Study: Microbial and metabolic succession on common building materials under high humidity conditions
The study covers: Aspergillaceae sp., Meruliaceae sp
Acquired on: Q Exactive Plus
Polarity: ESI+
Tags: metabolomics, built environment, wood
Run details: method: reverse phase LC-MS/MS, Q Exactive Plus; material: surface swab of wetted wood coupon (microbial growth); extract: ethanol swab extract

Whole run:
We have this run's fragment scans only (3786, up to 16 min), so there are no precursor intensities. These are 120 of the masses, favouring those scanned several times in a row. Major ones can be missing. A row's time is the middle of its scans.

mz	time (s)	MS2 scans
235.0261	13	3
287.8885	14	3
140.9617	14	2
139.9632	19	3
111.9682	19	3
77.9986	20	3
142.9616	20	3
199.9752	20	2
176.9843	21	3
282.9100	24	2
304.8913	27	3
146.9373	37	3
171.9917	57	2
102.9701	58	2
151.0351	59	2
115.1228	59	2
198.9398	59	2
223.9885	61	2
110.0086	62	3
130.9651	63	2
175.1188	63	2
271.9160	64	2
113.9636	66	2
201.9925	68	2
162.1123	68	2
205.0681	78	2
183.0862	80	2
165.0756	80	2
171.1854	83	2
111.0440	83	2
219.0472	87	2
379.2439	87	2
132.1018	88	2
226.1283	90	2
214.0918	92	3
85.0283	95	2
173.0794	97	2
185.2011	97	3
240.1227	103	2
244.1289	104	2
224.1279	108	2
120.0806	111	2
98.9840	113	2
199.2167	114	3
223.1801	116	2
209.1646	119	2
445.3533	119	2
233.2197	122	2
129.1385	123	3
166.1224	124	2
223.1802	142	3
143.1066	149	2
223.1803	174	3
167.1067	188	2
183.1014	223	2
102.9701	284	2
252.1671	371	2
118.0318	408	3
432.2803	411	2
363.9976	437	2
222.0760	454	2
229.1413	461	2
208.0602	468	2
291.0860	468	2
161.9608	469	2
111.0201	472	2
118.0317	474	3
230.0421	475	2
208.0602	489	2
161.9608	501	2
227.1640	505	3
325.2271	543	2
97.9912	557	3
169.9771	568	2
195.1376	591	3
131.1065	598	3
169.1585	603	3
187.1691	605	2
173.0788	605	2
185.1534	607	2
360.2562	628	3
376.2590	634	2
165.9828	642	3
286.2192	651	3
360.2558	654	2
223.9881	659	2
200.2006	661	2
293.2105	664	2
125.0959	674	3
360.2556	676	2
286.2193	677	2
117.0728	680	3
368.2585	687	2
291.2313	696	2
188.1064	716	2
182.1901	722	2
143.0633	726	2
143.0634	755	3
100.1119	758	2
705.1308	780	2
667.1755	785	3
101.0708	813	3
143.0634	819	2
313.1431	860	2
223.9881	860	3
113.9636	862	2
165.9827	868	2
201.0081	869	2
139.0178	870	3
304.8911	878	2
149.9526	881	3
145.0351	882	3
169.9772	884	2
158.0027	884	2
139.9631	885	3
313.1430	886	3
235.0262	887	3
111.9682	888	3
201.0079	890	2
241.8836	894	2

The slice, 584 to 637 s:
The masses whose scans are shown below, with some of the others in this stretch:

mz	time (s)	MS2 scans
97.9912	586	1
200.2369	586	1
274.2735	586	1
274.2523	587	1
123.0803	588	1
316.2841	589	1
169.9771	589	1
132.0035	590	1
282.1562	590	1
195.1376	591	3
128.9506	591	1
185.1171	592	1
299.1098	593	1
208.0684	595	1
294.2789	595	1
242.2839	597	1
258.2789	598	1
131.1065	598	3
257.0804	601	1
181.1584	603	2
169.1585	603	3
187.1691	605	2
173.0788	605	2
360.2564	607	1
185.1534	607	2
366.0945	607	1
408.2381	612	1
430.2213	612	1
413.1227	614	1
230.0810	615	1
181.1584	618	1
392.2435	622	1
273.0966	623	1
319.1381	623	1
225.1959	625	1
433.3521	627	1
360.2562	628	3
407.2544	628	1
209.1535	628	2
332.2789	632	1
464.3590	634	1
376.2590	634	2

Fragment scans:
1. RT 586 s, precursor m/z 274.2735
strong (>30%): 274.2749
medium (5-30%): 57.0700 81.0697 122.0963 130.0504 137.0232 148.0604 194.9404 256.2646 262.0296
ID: Composition C16H36NO2+; not identified further.

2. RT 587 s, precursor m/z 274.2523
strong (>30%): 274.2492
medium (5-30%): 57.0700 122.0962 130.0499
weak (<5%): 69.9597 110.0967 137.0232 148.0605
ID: Small ions: 122.0962 C8H12N+, 110.0967 C7H12N+, 57.0700 C4H9+.

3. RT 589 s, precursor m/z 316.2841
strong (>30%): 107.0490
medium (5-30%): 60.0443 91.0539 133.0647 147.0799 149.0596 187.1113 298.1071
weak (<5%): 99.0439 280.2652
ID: Tentative composition C18H38NO3+.
Peak formulas, by exact mass:
60.0443 C2H6NO+
91.0539 C7H7+
107.0490 C7H7O+

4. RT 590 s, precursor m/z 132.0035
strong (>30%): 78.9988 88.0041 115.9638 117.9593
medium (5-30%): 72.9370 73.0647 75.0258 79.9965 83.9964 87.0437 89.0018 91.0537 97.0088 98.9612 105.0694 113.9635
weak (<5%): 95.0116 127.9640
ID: No annotation.

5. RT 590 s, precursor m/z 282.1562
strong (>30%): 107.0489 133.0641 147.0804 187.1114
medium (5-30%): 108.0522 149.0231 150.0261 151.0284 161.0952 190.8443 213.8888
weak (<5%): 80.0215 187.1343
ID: Small ions: 107.0489 C7H7O+.

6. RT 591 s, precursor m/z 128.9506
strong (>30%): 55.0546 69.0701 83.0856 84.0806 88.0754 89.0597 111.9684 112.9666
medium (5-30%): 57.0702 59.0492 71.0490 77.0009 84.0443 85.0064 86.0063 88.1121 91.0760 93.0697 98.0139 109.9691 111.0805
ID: Unknown.

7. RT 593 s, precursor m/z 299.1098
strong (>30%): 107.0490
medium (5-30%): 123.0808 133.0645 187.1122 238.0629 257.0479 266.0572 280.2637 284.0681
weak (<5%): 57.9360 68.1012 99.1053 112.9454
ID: [M+Na]+ of C12H20O7, probably Triethyl citrate, CCOC(=O)CC(O)(CC(=O)OCC)C(=O)OCC. Likely class: Carboxylic acids and derivatives. Another ion of the same compound would help confirm this.
Peak formulas, by exact mass:
107.0490 C7H7O+
123.0808 C8H11O+
133.0645 C9H9O+

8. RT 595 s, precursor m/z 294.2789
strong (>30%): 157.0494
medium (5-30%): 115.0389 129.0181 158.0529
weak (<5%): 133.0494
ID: Unassigned.

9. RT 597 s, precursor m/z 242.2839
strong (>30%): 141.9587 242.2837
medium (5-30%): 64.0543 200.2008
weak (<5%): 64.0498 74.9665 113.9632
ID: Composition C16H36N+; not identified further.

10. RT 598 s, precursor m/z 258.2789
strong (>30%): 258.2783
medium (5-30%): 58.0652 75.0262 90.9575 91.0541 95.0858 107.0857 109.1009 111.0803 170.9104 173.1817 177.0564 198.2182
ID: Tentative composition C16H36NO+.

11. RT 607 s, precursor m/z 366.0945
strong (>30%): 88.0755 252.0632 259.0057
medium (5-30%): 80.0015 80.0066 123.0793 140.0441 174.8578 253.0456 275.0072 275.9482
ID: Ion C18H17NNaO6+, likely [M+Na]+ of C18H17NO6; structure open. Another ion of the same compound would help confirm this.
Peak formulas, by exact mass:
88.0755 C4H10NO+
252.0632 C13H11NNaO3+

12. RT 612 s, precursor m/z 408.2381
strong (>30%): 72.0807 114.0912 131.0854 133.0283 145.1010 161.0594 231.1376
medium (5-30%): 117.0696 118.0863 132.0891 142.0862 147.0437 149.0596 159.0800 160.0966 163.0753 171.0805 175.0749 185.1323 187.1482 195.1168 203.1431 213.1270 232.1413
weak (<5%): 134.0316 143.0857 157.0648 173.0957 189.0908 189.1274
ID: [M+H]+, C22H33NO6, O(C(=O)C(NC(C)=O)C(C)C)C1CCC(C)(C)C2CC=C3C(=O)OCC3(O)C12C, Berkedrimane B [level 2]. (Naphthofurans).
Peak formulas, by exact mass:
72.0807 C4H10N+ valine immonium
114.0912 C6H12NO+
117.0696 C9H9+
118.0863 C5H12NO2+
131.0854 C10H11+
133.0283 C8H5O2+
142.0862 C7H12NO2+
143.0857 C11H11+
145.1010 C11H13+
147.0437 C9H7O2+
149.0596 C9H9O2+
157.0648 C11H9O+
159.0800 C11H11O+
160.0966 C7H14NO3+
161.0594 C10H9O2+
163.0753 C10H11O2+
171.0805 C12H11O+
173.0957 C12H13O+
175.0749 C11H11O2+
185.1323 C14H17+
187.1482 C14H19+
189.0908 C12H13O2+
195.1168 C15H15+
203.1431 C14H19O+
213.1270 C15H17O+
231.1376 C15H19O2+

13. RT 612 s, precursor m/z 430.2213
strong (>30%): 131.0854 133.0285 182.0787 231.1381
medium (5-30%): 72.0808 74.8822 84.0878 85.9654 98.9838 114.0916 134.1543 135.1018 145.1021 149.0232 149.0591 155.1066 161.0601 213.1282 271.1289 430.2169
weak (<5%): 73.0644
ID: Elutes with scan 12, and the two masses fit one molecule, C22H33NO6, as [M+H]+ there and [M+Na]+ here. Tentatively Berkedrimane B, CC(=O)NC(C(=O)OC1CCC(C)(C)C2CC=C3C(=O)OCC3(O)C12C)C(C)C or a related isomer (C22H33NO6, [M+Na]+).
Chance of each structure for C22H33NO6 [M+Na]+:
Berkedrimane B, CC(=O)NC(C(=O)OC1CCC(C)(C)C2CC=C3C(=O)OCC3(O)C12C)C(C)C 47%
Minioluteumide E, CC(=O)NC(C(=O)OC1CC2C(C)(C)CCC(O)C2(C)C2=C1C(=O)OC2)C(C)C 10%
Minioluteumide D, CC(=O)NC(C(=O)OC1CCC(C)(C)C2CC(O)C3=C(COC3=O)C12C)C(C)C 5%
not listed 38%
Peak formulas, by exact mass:
72.0808 C4H10N+
73.0644 C4H9O+
114.0916 C6H12NO+
131.0854 C10H11+
133.0285 C8H5O2+
135.1018 C6H15O3+
149.0232 C8H5O3+
149.0591 C9H9O2+
155.1066 C9H15O2+
161.0601 C10H9O2+
182.0787 C7H13NNaO3+
231.1381 C15H19O2+
430.2169 C22H33NNaO6+ (precursor)

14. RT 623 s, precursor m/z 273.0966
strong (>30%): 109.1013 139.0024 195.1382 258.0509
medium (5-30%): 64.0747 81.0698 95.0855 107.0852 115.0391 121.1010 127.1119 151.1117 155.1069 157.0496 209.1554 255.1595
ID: Composition C12H17O7+; not identified further. A better scan would help confirm this.
Chance of each structure:
C=CCOC(=O)CC(O)(CC(=O)OCC=C)C(=O)O as [M+H]+ 15%
CCOC(=O)CC(O)(CC(=O)OC(C)=O)C(=O)OCC as [M+H-H2O]+ 4%
not listed 81%
Peak formulas, by exact mass:
81.0698 C6H9+
95.0855 C7H11+
107.0852 C8H11+
109.1013 C8H13+
115.0391 C5H7O3+
121.1010 C9H13+
127.1119 C8H15O+
151.1117 C10H15O+
155.1069 C9H15O2+
157.0496 C7H9O4+

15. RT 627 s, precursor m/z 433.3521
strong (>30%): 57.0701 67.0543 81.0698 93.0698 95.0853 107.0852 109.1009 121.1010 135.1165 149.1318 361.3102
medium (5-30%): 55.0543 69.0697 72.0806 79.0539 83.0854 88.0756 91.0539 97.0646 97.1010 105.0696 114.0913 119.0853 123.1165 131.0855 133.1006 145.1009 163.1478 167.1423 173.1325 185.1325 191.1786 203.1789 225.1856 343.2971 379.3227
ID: Ion C24H49O6+, likely [M+H]+ of C24H48O6; structure open.
Chance of each structure for C24H48O6 [M+H]+:
CCCCCCCC(O)C(O)CCC(O)C(O)CCCCCCCCCCC(=O)O (in silico) 6%
Tetrasclerol F, CCCCCCCCCC(O)C(O)CCC(O)C(O)CCCCCCCCC(=O)O 4%
not listed 90%
Peak formulas, by exact mass:
55.0543 C4H7+
57.0701 C4H9+
67.0543 C5H7+
69.0697 C5H9+
79.0539 C6H7+
81.0698 C6H9+
83.0854 C6H11+
91.0539 C7H7+
93.0698 C7H9+
95.0853 C7H11+
97.0646 C6H9O+
97.1010 C7H13+
105.0696 C8H9+
107.0852 C8H11+
109.1009 C8H13+
119.0853 C9H11+
121.1010 C9H13+
123.1165 C9H15+
131.0855 C10H11+
133.1006 C10H13+
135.1165 C10H15+
145.1009 C11H13+
149.1318 C11H17+
163.1478 C12H19+
167.1423 C11H19O+
173.1325 C13H17+
185.1325 C14H17+
191.1786 C14H23+
203.1789 C15H23+
225.1856 C14H25O2+
361.3102 C24H41O2+

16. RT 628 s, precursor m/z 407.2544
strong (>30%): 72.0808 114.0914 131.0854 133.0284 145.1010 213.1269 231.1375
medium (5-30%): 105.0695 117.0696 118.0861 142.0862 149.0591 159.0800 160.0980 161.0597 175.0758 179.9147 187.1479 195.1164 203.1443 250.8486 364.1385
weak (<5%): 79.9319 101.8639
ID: Tentatively Purpuride D, CC(=O)NC(C(=O)OC1CCC(C)(C)C2C=CC3=C(COC3=O)C12C)C(C)C (C22H31NO5, [M+NH4]+).
Chance of each structure for C22H31NO5 [M+NH4]+:
Purpuride D, CC(=O)NC(C(=O)OC1CCC(C)(C)C2C=CC3=C(COC3=O)C12C)C(C)C 65%
not listed 35%
Peak formulas, by exact mass:
72.0808 C4H10N+
105.0695 C8H9+
114.0914 C6H12NO+
117.0696 C9H9+
118.0861 C5H12NO2+
131.0854 C10H11+
133.0284 C8H5O2+
142.0862 C7H12NO2+
145.1010 C11H13+
149.0591 C9H9O2+
159.0800 C11H11O+
161.0597 C10H9O2+
175.0758 C11H11O2+
187.1479 C14H19+
195.1164 C15H15+
213.1269 C15H17O+
231.1375 C15H19O2+

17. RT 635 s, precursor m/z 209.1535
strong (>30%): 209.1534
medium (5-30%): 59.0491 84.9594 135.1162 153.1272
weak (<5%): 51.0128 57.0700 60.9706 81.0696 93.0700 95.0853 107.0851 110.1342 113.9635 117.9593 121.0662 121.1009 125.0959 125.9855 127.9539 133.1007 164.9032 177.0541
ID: Tentative composition C13H21O2+.
Peak formulas, by exact mass:
57.0700 C4H9+
59.0491 C3H7O+
81.0696 C6H9+
93.0700 C7H9+
95.0853 C7H11+
107.0851 C8H11+
121.1009 C9H13+
125.0959 C8H13O+
133.1007 C10H13+
135.1162 C10H15+
153.1272 C10H17O+
209.1534 C13H21O2+ (precursor)

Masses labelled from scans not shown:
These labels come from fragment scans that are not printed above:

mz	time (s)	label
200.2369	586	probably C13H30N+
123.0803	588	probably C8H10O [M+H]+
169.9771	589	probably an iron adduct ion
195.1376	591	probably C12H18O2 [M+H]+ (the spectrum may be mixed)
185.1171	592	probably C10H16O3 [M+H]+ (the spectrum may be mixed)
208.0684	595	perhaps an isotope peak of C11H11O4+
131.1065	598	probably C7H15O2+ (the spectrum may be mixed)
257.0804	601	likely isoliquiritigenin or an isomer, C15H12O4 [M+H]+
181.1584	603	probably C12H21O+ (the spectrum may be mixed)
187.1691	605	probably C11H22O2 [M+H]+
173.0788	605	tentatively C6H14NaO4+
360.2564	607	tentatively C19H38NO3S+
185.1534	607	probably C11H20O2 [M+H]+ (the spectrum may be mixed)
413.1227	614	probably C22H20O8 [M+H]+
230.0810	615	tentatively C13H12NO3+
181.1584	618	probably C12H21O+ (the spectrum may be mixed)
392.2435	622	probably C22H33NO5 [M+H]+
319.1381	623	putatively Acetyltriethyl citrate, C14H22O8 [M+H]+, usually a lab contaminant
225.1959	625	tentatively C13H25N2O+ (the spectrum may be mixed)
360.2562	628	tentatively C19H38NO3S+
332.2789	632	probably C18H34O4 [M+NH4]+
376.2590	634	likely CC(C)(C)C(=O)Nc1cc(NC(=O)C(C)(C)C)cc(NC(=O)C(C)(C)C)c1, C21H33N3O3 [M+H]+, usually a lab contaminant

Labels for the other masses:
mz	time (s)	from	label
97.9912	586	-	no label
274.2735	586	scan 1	probably C16H36NO2+
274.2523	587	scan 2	no label
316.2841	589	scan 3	tentatively C18H38NO3+
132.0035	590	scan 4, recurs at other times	no label (perhaps background, or a peak's tail)
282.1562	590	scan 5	no label
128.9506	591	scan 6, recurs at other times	no label (perhaps background, or a peak's tail)
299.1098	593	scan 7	likely Triethyl citrate, C12H20O7 [M+Na]+, usually a lab contaminant
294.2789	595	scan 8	no label
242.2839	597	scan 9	probably C16H36N+
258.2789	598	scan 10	tentatively C16H36NO+
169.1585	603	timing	probably [M+H-H2O]+ of the molecule that gives 187.1691 (C11H22O2)
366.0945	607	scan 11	probably C18H17NO6 [M+Na]+
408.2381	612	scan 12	putatively Berkedrimane B, C22H33NO6 [M+H]+
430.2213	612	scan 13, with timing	probably [M+Na]+ of the molecule that gives 408.2381 (putatively Berkedrimane B)
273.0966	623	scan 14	probably C12H17O7+
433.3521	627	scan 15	probably C24H48O6 [M+H]+
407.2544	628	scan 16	tentatively Purpuride D, C22H31NO5 [M+NH4]+
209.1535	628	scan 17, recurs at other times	tentatively C13H21O2+ (perhaps background, or a peak's tail)
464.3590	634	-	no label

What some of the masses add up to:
- At 605 s, 2 masses probably come from one molecule, C11H22O2: 187.1691 [M+H]+ and 169.1585 [M+H-H2O]+.
- At 612 s, 2 masses probably come from one molecule, putatively Berkedrimane B (C22H33NO6): 408.2381 [M+H]+ and 430.2213 [M+Na]+.